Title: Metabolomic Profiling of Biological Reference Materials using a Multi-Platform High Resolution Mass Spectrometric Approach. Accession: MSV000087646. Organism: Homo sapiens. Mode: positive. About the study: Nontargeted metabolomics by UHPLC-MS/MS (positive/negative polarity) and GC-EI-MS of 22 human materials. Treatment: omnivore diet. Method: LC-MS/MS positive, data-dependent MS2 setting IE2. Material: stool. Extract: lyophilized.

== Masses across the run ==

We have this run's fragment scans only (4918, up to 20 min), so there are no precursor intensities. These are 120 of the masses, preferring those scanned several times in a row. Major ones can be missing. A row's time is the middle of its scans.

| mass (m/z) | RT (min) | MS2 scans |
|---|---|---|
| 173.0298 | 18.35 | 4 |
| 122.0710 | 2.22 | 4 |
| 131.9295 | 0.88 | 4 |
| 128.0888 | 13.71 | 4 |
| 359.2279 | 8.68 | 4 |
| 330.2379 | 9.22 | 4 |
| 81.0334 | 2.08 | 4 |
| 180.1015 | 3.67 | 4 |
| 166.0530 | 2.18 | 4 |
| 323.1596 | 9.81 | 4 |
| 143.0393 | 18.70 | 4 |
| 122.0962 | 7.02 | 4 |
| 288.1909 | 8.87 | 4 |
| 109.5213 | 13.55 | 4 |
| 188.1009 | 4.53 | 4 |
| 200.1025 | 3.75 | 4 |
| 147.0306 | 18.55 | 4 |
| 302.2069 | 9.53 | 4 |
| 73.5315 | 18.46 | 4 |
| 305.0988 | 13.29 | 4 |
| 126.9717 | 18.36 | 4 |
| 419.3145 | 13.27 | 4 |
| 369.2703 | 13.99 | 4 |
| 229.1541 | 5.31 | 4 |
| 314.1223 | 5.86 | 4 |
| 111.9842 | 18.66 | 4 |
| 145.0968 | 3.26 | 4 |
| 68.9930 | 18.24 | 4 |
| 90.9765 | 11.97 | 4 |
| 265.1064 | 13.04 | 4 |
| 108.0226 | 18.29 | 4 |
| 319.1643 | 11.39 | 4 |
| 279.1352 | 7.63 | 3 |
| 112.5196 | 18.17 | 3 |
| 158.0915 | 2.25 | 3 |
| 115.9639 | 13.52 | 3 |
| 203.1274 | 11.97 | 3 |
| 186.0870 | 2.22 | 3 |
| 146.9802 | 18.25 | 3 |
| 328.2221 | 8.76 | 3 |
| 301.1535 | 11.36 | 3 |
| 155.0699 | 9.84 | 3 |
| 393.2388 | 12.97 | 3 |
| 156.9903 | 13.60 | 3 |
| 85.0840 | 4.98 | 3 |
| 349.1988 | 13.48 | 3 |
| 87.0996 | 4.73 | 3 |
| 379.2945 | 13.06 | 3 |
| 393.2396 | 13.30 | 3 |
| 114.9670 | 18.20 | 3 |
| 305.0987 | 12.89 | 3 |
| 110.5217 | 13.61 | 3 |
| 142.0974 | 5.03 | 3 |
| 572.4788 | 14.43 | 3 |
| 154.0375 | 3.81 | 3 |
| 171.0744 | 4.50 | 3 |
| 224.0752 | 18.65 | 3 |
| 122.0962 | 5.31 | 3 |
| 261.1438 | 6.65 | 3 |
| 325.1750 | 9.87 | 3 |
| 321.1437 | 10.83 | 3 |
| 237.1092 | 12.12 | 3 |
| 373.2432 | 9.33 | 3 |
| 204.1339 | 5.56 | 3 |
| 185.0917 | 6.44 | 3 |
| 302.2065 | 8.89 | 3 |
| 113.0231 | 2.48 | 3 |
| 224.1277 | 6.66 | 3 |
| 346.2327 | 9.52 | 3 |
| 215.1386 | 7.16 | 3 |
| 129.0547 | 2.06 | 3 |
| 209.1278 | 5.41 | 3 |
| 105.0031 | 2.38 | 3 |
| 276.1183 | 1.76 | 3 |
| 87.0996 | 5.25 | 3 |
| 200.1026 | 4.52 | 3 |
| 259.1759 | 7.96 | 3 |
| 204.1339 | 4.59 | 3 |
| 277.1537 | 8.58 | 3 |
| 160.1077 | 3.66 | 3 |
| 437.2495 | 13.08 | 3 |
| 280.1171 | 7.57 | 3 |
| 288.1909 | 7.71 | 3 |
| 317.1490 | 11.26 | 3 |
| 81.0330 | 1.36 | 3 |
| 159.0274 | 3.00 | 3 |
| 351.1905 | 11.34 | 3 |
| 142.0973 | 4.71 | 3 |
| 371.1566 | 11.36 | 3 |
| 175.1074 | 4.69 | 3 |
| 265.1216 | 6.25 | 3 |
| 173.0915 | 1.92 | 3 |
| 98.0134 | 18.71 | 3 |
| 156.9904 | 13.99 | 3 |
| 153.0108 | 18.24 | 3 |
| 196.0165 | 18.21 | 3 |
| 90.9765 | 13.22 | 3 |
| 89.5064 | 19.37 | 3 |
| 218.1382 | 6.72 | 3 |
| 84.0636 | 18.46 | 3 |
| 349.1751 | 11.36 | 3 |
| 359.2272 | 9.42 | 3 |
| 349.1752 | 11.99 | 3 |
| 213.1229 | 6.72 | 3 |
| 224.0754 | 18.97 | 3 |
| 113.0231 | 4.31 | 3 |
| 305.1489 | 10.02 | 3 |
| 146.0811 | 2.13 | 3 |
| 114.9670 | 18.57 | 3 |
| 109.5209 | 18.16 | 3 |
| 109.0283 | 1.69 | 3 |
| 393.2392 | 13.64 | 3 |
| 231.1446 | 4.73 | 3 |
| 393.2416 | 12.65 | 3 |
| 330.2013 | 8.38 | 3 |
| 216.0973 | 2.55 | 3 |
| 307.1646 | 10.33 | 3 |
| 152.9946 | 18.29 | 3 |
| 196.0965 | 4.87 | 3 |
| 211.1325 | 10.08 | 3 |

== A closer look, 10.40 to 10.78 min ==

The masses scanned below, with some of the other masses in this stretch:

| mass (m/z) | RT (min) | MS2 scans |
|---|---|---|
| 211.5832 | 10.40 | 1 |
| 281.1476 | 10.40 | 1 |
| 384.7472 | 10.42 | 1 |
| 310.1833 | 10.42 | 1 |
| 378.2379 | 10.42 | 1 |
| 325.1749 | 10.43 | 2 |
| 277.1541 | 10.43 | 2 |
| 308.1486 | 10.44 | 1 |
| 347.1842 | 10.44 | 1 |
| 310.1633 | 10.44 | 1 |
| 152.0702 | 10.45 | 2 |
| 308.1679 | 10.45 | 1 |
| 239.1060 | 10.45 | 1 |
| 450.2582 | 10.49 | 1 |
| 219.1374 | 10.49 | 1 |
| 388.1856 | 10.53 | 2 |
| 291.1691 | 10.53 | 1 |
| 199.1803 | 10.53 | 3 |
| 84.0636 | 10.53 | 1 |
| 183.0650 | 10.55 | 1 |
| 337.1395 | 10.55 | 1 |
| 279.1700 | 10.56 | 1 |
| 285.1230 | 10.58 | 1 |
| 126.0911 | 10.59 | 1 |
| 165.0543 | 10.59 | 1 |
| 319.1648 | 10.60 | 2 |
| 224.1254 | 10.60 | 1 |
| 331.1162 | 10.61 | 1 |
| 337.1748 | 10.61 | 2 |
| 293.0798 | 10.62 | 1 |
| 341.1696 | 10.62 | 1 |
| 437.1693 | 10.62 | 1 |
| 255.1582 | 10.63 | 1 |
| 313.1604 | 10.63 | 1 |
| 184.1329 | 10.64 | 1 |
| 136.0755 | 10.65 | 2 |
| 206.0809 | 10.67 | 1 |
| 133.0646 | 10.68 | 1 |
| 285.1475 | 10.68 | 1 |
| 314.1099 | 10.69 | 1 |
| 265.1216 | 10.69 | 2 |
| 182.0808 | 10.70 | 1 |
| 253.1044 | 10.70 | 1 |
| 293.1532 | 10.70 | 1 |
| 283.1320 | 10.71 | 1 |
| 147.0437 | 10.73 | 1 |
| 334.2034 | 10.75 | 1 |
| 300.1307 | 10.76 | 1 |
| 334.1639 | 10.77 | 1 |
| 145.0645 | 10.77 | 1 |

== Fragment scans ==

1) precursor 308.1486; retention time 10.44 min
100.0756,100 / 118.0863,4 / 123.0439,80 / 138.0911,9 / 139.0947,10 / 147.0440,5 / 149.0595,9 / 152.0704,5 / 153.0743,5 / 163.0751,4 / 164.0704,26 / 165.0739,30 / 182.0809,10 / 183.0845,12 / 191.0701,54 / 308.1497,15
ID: The ion is C16H22NO5+. Estimated probability 0.98.
Fragment ions:
308.1497 = precursor
191.0701 = C11H11O3+
182.0809 = C9H12NO3+
164.0704 = C9H10NO2+
163.0751 = C10H11O2+
152.0704 = C8H10NO2+
149.0595 = C9H9O2+
147.0440 = C9H7O2+
138.0911 = C8H12NO+
123.0439 = C7H7O2+
118.0863 = C5H12NO2+
100.0756 = C5H10NO+

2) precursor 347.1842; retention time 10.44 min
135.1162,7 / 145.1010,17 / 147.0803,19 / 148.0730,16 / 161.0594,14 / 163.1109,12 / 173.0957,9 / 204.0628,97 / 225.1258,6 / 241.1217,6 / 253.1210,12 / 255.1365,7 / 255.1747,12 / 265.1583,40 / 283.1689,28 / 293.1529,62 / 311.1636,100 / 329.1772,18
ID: The ion is C20H27O5+. Estimated probability 0.99.
Fragment ions:
311.1636 = C20H23O3+ loss of 2 H2O
293.1529 = C20H21O2+ loss of 3 H2O
283.1689 = C19H23O2+ loss of CH2O2 + H2O
265.1583 = C19H21O+
255.1747 = C18H23O+ loss of C2H4O4
253.1210 = C17H17O2+
241.1217 = C16H17O2+
173.0957 = C12H13O+
163.1109 = C11H15O+
161.0594 = C10H9O2+
147.0803 = C10H11O+
145.1010 = C11H13+
135.1162 = C10H15+

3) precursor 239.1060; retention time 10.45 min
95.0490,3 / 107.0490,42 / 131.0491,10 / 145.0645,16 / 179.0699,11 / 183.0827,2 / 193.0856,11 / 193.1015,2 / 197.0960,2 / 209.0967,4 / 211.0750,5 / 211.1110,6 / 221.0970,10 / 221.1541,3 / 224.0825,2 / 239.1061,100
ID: The ion is C16H15O2+. Estimated probability 1.00.
Fragment ions:
239.1061 = precursor
211.1110 = C15H15O+ loss of CO
211.0750 = C14H11O2+ loss of C2H4
209.0967 = C15H13O+ loss of CH2O
197.0960 = C14H13O+ loss of C2H2O
193.1015 = C15H13+ loss of CH2O2
145.0645 = C10H9O+ loss of C6H6O
131.0491 = C9H7O+
107.0490 = C7H7O+
95.0490 = C6H7O+

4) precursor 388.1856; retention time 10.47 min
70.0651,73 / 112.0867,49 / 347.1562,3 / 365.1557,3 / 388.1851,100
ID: Best formula C20H25N3O5 as [M+H]+; not identified further.
Fragment ions:
388.1851 = precursor
112.0867 = C5H10N3+
70.0651 = C4H8N+

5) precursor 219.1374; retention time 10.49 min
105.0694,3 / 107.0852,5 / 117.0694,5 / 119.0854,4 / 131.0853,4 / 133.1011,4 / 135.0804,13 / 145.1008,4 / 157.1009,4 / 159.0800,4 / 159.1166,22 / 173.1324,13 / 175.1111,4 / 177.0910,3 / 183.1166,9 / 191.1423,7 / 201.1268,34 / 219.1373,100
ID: The ion is C14H19O2+. Estimated probability 1.00.
Fragment ions:
219.1373 = precursor
201.1268 = C14H17O+ loss of H2O
191.1423 = C13H19O+ loss of CO
183.1166 = C14H15+ loss of 2 H2O
177.0910 = C11H13O2+ loss of C3H6
175.1111 = C12H15O+ loss of C2H4O
173.1324 = C13H17+ loss of CH2O2
159.1166 = C12H15+ loss of C2H4O2
159.0800 = C11H11O+ loss of C3H8O
157.1009 = C12H13+ loss of C2H6O2
145.1008 = C11H13+ loss of C3H6O2
135.0804 = C9H11O+ loss of C5H8O
133.1011 = C10H13+ loss of C4H6O2
131.0853 = C10H11+ loss of C4H8O2
119.0854 = C9H11+
117.0694 = C9H9+
107.0852 = C8H11+
105.0694 = C8H9+

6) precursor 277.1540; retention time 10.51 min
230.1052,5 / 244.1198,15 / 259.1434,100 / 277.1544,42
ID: C15H21N2O3+; most likely C15H20N2O3 as [M+H]+. No structure assigned. Estimated probability 0.88.
Fragment ions:
277.1544 = precursor
259.1434 = C15H19N2O2+ loss of H2O
244.1198 = C14H16N2O2+•

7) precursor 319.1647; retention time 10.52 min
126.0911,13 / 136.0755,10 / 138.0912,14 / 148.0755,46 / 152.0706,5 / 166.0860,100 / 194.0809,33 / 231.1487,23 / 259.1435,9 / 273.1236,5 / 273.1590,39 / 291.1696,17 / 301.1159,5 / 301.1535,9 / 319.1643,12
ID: The ion is C17H23N2O4+. Estimated probability 0.99.
Fragment ions:
319.1643 = precursor
301.1535 = C17H21N2O3+ loss of H2O
291.1696 = C16H23N2O3+ loss of CO
273.1590 = C16H21N2O2+ loss of CH2O2
273.1236 = C15H17N2O3+ loss of C2H6O
259.1435 = C15H19N2O2+ loss of C2H4O2
231.1487 = C14H19N2O+ loss of C3H4O3
194.0809 = C10H12NO3+
166.0860 = C9H12NO2+
152.0706 = C8H10NO2+
148.0755 = C9H10NO+
138.0912 = C8H12NO+
136.0755 = C8H10NO+
126.0911 = C7H12NO+

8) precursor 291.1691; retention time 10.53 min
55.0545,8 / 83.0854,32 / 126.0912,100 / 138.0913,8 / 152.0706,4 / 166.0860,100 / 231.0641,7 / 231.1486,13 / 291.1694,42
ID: Best ion formula, uncertain: C16H23N2O3+. Estimated probability 0.68.
Fragment ions:
291.1694 = precursor
231.1486 = C14H19N2O+ loss of C2H4O2
166.0860 = C9H12NO2+
152.0706 = C8H10NO2+
138.0913 = C8H12NO+
126.0912 = C7H12NO+
83.0854 = C6H11+
55.0545 = C4H7+

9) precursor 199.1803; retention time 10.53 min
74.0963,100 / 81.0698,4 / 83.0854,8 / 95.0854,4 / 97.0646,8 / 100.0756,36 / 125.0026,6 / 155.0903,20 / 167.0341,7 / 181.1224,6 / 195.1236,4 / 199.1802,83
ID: C11H23N2O+; most likely C11H22N2O as [M+H]+. No structure assigned. Estimated probability 0.91.
Candidates for C11H22N2O [M+H]+, with the chance of each:
3-cyclohexyl-1,1-diethylurea, CCN(CC)C(=O)NC1CCCCC1: 20%
something else: 80%
Fragment ions:
199.1802 = precursor
100.0756 = C5H10NO+ loss of C6H13N
97.0646 = C6H9O+
95.0854 = C7H11+
83.0854 = C6H11+
81.0698 = C6H9+
74.0963 = C4H12N+

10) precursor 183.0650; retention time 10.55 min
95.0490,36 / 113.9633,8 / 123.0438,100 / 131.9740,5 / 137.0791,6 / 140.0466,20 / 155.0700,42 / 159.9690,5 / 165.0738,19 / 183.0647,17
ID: Syringaldehyde, C9H10O4, [M+H]+, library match (level 2). SMILES COc1cc(C=O)cc(OC)c1O.
Fragment ions:
183.0647 = precursor
155.0700 = C8H11O3+ loss of CO
140.0466 = C7H8O3+•
123.0438 = C7H7O2+ loss of C2H4O2
95.0490 = C6H7O+ loss of C3H4O3

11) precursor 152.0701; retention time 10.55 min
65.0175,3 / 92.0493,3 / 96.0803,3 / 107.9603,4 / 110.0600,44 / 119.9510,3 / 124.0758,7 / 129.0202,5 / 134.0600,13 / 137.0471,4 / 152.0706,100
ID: The ion is C8H10NO2+. Estimated probability 1.00.
Fragment ions:
152.0706 = precursor
134.0600 = C8H8NO+ loss of H2O
124.0758 = C7H10NO+ loss of CO
110.0600 = C6H8NO+ loss of C2H2O
96.0803 = C6H10N+ loss of C2O2
92.0493 = C6H6N+ loss of C2H4O2

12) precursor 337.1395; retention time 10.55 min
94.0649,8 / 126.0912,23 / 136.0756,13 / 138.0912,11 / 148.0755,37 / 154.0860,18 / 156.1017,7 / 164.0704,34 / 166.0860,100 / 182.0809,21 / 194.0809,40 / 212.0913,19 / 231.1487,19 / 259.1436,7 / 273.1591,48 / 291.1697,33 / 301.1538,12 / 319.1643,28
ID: Tentative formulas, best first: C16H21N2O6+, score 0.59. If right, neutral C16H20N2O6, [M+H]+. Under C16H21N2O6+: fragment formulas: 259.1436 C15H19N2O2+, 231.1487 C14H19N2O+, 212.0913 C10H14NO4+, 194.0809 C10H12NO3+, 182.0809 C9H12NO3+, 166.0860 C9H12NO2+, 164.0704 C9H10NO2+, 156.1017 C8H14NO2+, 154.0860 C8H12NO2+, 148.0755 C9H10NO+, 138.0912 C8H12NO+, 136.0756 C8H10NO+, 126.0912 C7H12NO+, 94.0649 C6H8N+.

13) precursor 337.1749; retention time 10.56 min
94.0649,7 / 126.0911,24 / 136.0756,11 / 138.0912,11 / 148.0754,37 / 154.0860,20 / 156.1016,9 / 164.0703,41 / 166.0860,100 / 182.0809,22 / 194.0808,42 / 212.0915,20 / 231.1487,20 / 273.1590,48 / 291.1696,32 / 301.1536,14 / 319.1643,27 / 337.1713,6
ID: C17H25N2O5+; most likely C17H24N2O5 as [M+H]+. No structure assigned. Estimated probability 0.84.
Fragment ions:
337.1713 = precursor
319.1643 = C17H23N2O4+ loss of H2O
301.1536 = C17H21N2O3+ loss of 2 H2O
291.1696 = C16H23N2O3+ loss of CH2O2
273.1590 = C16H21N2O2+ loss of CH2O2 + H2O
231.1487 = C14H19N2O+
212.0915 = C10H14NO4+
194.0808 = C10H12NO3+
182.0809 = C9H12NO3+
166.0860 = C9H12NO2+
164.0703 = C9H10NO2+
156.1016 = C8H14NO2+
154.0860 = C8H12NO2+
148.0754 = C9H10NO+
138.0912 = C8H12NO+
136.0756 = C8H10NO+
126.0911 = C7H12NO+
94.0649 = C6H8N+

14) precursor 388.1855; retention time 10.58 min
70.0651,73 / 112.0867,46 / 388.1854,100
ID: Best formula C20H25N3O5 as [M+H]+; not identified further.
Fragment ions:
388.1854 = precursor
112.0867 = C5H10N3+
70.0651 = C4H8N+

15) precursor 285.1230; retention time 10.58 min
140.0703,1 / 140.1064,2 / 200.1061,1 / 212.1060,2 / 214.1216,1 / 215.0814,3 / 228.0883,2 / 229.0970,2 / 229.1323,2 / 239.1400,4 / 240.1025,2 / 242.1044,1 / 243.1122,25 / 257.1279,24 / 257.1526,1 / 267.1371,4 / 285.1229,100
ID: The ion is C16H17N2O3+. Estimated probability 0.99.
Fragment ions:
285.1229 = precursor
257.1279 = C15H17N2O2+ loss of CO
243.1122 = C14H15N2O2+ loss of C2H2O
229.1323 = C14H17N2O+ loss of C2O2
229.0970 = C13H13N2O2+ loss of C3H4O
215.0814 = C12H11N2O2+ loss of C4H6O
214.1216 = C14H16NO+ loss of C2HNO2
212.1060 = C14H14NO+ loss of C2H3NO2
200.1061 = C13H14NO+ loss of C3H3NO2
140.0703 = C7H10NO2+

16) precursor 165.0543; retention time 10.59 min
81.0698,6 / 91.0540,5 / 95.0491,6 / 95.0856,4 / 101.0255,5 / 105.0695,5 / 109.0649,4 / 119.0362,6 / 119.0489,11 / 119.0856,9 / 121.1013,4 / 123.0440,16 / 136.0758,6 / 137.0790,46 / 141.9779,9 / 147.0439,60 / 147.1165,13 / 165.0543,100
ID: The ion is C9H9O3+. Estimated probability 1.00.
Fragment ions:
165.0543 = precursor
147.0439 = C9H7O2+ loss of H2O
123.0440 = C7H7O2+ loss of C2H2O
119.0489 = C8H7O+ loss of CH2O2
109.0649 = C7H9O+ loss of C2O2
95.0491 = C6H7O+ loss of C3H2O2
91.0540 = C7H7+ loss of C2H2O3
81.0698 = C6H9+ loss of C3O3

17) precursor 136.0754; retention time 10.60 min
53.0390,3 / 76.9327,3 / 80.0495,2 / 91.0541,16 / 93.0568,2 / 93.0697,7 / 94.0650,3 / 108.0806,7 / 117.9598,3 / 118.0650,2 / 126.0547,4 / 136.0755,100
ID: The ion is C8H10NO+. Estimated probability 1.00.
Fragment ions:
136.0755 = precursor
118.0650 = C8H8N+ loss of H2O
108.0806 = C7H10N+ loss of CO
94.0650 = C6H8N+ loss of C2H2O
93.0697 = C7H9+ loss of HNCO
91.0541 = C7H7+ loss of CH3NO
80.0495 = C5H6N+ loss of C3H4O
53.0390 = C4H5+ loss of C4H5NO

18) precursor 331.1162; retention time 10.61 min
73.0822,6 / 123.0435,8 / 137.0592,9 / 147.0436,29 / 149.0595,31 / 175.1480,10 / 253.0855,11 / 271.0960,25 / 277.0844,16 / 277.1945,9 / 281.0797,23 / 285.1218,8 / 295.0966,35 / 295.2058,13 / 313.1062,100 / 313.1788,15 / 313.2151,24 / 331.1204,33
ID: Best ion formula, uncertain: C18H19O6+. Estimated probability 0.54.
Candidates for C18H18O6 [M+H]+, with the chance of each:
Americanol A, OCC=Cc1ccc2c(c1)OC(CO)C(c1ccc(O)c(O)c1)O2: 10%
Isoamericanol A, OCC=Cc1ccc2c(c1)OC(c1ccc(O)c(O)c1)C(CO)O2: 4%
something else: 86%
Fragment ions:
331.1204 = precursor
313.1062 = C18H17O5+ loss of H2O
295.0966 = C18H15O4+ loss of 2 H2O
281.0797 = C17H13O4+
271.0960 = C16H15O4+ loss of C2H4O2
253.0855 = C16H13O3+ loss of C2H6O3
149.0595 = C9H9O2+
147.0436 = C9H7O2+
137.0592 = C8H9O2+
123.0435 = C7H7O2+

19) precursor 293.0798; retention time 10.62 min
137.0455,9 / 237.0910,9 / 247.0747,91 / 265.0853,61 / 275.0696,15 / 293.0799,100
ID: The ion is C18H13O4+. Estimated probability 1.00.
Fragment ions:
293.0799 = precursor
275.0696 = C18H11O3+ loss of H2O
265.0853 = C17H13O3+ loss of CO
247.0747 = C17H11O2+ loss of CH2O2
237.0910 = C16H13O2+ loss of C2O2

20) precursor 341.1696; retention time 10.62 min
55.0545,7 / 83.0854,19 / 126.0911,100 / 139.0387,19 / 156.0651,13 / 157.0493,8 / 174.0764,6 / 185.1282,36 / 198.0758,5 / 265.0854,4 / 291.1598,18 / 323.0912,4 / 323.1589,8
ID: Best ion formula, uncertain: C16H25N2O6+. Estimated probability 0.81.
Fragment ions:
323.1589 = C16H23N2O5+ loss of H2O
198.0758 = C9H12NO4+
185.1282 = C9H17N2O2+
174.0764 = C7H12NO4+
157.0493 = C7H9O4+
156.0651 = C7H10NO3+
139.0387 = C7H7O3+
126.0911 = C7H12NO+
83.0854 = C6H11+
55.0545 = C4H7+

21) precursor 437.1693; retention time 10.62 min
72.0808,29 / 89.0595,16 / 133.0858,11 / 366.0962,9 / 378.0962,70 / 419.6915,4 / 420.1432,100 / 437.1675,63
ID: Best ion formula, uncertain: C24H25N2O6+. Estimated probability 0.82.
Fragment ions:
437.1675 = precursor
420.1432 = C24H22NO6+ loss of NH3
378.0962 = C21H16NO6+ loss of C3H9N
366.0962 = C20H16NO6+ loss of C4H9N
72.0808 = C4H10N+

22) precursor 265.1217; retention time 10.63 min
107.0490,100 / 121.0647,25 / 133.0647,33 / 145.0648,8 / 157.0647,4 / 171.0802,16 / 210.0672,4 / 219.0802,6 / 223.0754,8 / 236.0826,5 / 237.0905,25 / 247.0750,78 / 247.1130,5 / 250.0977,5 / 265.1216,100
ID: The ion is C18H17O2+. Estimated probability 1.00.
Candidates, with the chance of each:
5,6,11,12-tetrahydrochrysene-2,8-diol, Oc1ccc2c(c1)CCC1=C2CCc2cc(O)ccc21 as [M+H]+: 6%
3'-methyl-2,2'-spirobi[1,3-dihydroindene]-1',5,5'-triol, CC1c2cc(O)ccc2C(O)C12Cc1ccc(O)cc1C2 as [M+H-H2O]+: 4%
something else: 90%
Fragment ions:
265.1216 = precursor
237.0905 = C16H13O2+ loss of C2H4
223.0754 = C15H11O2+ loss of C3H6
219.0802 = C16H11O+ loss of C2H6O
171.0802 = C12H11O+ loss of C6H6O
157.0647 = C11H9O+
145.0648 = C10H9O+
133.0647 = C9H9O+
121.0647 = C8H9O+
107.0490 = C7H7O+

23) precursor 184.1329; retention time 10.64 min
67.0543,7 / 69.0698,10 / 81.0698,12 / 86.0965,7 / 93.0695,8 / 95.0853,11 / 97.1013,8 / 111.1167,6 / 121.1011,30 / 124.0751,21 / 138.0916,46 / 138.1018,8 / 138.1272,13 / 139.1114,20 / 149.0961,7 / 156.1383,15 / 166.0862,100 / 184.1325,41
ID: The ion is C10H18NO2+. Estimated probability 0.99.
Candidates, with the chance of each:
10-amino-10-oxodecanoic acid, NC(=O)CCCCCCCCC(=O)O as [M+H-H2O]+: 9%
azacycloundecane-2,11-dione, O=C1CCCCCCCCC(=O)N1 as [M+H]+: 4%
10-methylazecane-2,3-dione, CC1CCCCCCC(=O)C(=O)N1 as [M+H]+: 3%
something else: 84%
Fragment ions:
184.1325 = precursor
156.1383 = C9H18NO+ loss of CO
149.0961 = C10H13O+ loss of H2O + NH3
139.1114 = C9H15O+ loss of CH3NO
138.1272 = C9H16N+ loss of CH2O2
138.0916 = C8H12NO+ loss of C2H6O
124.0751 = C7H10NO+ loss of C3H8O
121.1011 = C9H13+ loss of CH5NO2
111.1167 = C8H15+ loss of C2H3NO2
97.1013 = C7H13+ loss of C3H5NO2
95.0853 = C7H11+ loss of C3H7NO2
93.0695 = C7H9+ loss of C3H9NO2
86.0965 = C5H12N+ loss of C5H6O2
81.0698 = C6H9+
69.0698 = C5H9+
67.0543 = C5H7+

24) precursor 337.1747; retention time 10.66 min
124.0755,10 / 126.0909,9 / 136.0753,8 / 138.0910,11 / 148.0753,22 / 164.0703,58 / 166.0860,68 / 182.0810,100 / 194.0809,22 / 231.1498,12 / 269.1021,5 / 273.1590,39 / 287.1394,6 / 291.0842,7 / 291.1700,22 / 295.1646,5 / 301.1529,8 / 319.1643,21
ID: C17H25N2O5+; most likely C17H24N2O5 as [M+H]+. No structure assigned. Estimated probability 0.79.
Fragment ions:
319.1643 = C17H23N2O4+ loss of H2O
295.1646 = C15H23N2O4+ loss of C2H2O
291.1700 = C16H23N2O3+ loss of CH2O2
287.1394 = C16H19N2O3+
273.1590 = C16H21N2O2+ loss of CH2O2 + H2O
231.1498 = C14H19N2O+
194.0809 = C10H12NO3+
182.0810 = C9H12NO3+
166.0860 = C9H12NO2+
164.0703 = C9H10NO2+
148.0753 = C9H10NO+
138.0910 = C8H12NO+
136.0753 = C8H10NO+
126.0909 = C7H12NO+
124.0755 = C7H10NO+

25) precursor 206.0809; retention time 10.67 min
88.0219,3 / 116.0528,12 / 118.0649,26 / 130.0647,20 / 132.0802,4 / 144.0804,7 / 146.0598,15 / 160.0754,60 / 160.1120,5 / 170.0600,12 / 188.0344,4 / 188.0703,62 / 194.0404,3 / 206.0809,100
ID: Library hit: Indolelactic acid; C11H11NO3; [M+H]+; O=C(O)C(O)Cc1c[nH]c2ccccc12.
Fragment ions:
206.0809 = precursor
188.0703 = C11H10NO2+ loss of H2O
170.0600 = C11H8NO+ loss of 2 H2O
160.0754 = C10H10NO+ loss of CH2O2
146.0598 = C9H8NO+ loss of C2H4O2
144.0804 = C10H10N+ loss of CH2O3
132.0802 = C9H10N+ (piece *Cc1c[nH]c2ccccc12)
130.0647 = C9H8N+ indolylmethyl (quinolinium)
118.0649 = C8H8N+ (piece *c1c[nH]c2ccccc12)

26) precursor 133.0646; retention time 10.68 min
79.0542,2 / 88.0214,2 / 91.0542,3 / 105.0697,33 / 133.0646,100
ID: The ion is C9H9O+. Estimated probability 1.00.
Fragment ions:
133.0646 = precursor
105.0697 = C8H9+ loss of CO
91.0542 = C7H7+ loss of C2H2O
79.0542 = C6H7+ loss of C3H2O

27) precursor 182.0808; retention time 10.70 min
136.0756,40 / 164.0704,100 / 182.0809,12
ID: The ion is C9H12NO3+. Estimated probability 1.00.
Fragment ions:
182.0809 = precursor
164.0704 = C9H10NO2+ loss of H2O
136.0756 = C8H10NO+ loss of CH2O2

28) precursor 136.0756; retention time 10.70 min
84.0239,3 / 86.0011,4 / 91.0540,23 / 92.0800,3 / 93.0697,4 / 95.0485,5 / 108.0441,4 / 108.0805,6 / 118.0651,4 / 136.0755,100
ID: The ion is C8H10NO+. Estimated probability 1.00.
Fragment ions:
136.0755 = precursor
118.0651 = C8H8N+ loss of H2O
108.0805 = C7H10N+ loss of CO
108.0441 = C6H6NO+ loss of C2H4
95.0485 = C6H7O+ loss of C2H3N
93.0697 = C7H9+ loss of HNCO
91.0540 = C7H7+ loss of CH3NO

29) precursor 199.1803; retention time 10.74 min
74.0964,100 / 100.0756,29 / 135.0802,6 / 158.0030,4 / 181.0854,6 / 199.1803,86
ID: C11H23N2O+; most likely C11H22N2O as [M+H]+. No structure assigned. Estimated probability 0.96. Class: Organic carbonic acids and derivatives.
Candidates for C11H22N2O [M+H]+, with the chance of each:
3-cyclohexyl-1,1-diethylurea, CCN(CC)C(=O)NC1CCCCC1: 41%
3-(cyclopentylmethyl)-1,1-diethylurea, CCN(CC)C(=O)NCC1CCCC1: 6%
something else: 53%
Fragment ions:
199.1803 = precursor
100.0756 = C5H10NO+ loss of C6H13N
74.0964 = C4H12N+

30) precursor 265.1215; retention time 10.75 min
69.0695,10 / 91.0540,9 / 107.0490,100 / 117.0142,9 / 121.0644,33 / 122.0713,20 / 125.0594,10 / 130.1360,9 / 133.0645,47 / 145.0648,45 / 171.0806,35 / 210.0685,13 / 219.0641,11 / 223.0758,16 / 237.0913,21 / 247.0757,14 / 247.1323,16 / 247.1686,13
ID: The ion is C18H17O2+. Estimated probability 1.00.
Candidates, with the chance of each:
5,6,11,12-tetrahydrochrysene-2,8-diol, Oc1ccc2c(c1)CCC1=C2CCc2cc(O)ccc21 as [M+H]+: 6%
3'-methyl-2,2'-spirobi[1,3-dihydroindene]-1',5,5'-triol, CC1c2cc(O)ccc2C(O)C12Cc1ccc(O)cc1C2 as [M+H-H2O]+: 4%
something else: 90%
Fragment ions:
237.0913 = C16H13O2+ loss of C2H4
223.0758 = C15H11O2+ loss of C3H6
171.0806 = C12H11O+ loss of C6H6O
145.0648 = C10H9O+
133.0645 = C9H9O+
125.0594 = C7H9O2+
121.0644 = C8H9O+
107.0490 = C7H7O+
91.0540 = C7H7+
69.0695 = C5H9+

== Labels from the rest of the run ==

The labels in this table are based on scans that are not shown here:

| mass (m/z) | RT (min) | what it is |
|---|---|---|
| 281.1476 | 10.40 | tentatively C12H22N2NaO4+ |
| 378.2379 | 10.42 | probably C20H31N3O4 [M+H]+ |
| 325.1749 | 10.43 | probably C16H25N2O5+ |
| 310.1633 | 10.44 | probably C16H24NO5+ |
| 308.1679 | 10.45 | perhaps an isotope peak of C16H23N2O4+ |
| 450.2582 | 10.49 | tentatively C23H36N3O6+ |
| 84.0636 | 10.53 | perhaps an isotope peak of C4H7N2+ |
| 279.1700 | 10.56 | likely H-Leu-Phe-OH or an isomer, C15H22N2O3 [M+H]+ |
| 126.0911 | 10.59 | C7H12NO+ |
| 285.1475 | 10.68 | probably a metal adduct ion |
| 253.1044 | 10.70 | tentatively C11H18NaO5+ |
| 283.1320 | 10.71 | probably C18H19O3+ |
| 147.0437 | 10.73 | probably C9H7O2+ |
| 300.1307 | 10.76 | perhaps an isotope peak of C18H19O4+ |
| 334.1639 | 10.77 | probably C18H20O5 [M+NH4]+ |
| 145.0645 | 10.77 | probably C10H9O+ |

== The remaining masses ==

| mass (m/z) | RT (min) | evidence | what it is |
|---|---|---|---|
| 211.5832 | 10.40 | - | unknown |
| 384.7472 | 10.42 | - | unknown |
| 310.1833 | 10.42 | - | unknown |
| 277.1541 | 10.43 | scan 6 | probably C15H20N2O3 [M+H]+ |
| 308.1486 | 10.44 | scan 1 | C16H22NO5+ |
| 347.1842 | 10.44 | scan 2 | C20H27O5+ |
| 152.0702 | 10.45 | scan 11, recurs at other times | C8H10NO2+ (perhaps background, or a peak's tail) |
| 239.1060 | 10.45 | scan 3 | C16H15O2+ |
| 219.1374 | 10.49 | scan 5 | C14H19O2+ |
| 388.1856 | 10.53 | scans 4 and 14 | probably C20H25N3O5 [M+H]+ |
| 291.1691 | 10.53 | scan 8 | tentatively C16H23N2O3+ |
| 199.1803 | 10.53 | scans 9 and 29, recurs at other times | probably C11H22N2O [M+H]+ (perhaps background, or a peak's tail) |
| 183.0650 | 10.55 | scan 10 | putatively Syringaldehyde, C9H10O4 [M+H]+ |
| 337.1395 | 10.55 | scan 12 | unknown |
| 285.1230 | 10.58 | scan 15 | C16H17N2O3+ |
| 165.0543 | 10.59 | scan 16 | C9H9O3+ |
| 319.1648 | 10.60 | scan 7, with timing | probably [M+H-H2O]+ of the molecule that gives 337.1748 (C17H24N2O5) |
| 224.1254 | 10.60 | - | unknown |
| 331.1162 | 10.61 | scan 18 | tentatively C18H19O6+ |
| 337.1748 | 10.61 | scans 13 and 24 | probably C17H24N2O5 [M+H]+ |
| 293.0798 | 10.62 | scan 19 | C18H13O4+ |
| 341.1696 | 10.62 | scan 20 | tentatively C16H25N2O6+ |
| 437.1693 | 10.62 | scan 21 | tentatively C24H25N2O6+ |
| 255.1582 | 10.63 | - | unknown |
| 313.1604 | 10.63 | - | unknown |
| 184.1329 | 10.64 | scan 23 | C10H18NO2+ |
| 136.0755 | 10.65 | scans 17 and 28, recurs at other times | C8H10NO+ (perhaps background, or a peak's tail) |
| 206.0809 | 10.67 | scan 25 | putatively Indolelactic acid, C11H11NO3 [M+H]+ |
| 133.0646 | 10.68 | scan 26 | C9H9O+ |
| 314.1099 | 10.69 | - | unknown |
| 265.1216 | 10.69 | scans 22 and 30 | C18H17O2+ |
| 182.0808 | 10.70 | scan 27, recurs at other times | C9H12NO3+ (perhaps background, or a peak's tail) |
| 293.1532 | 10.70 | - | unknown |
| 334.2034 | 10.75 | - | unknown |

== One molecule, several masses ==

- At 10.61 min, 2 masses probably come from one molecule, C17H24N2O5: 337.1748 [M+H]+ and 319.1648 [M+H-H2O]+.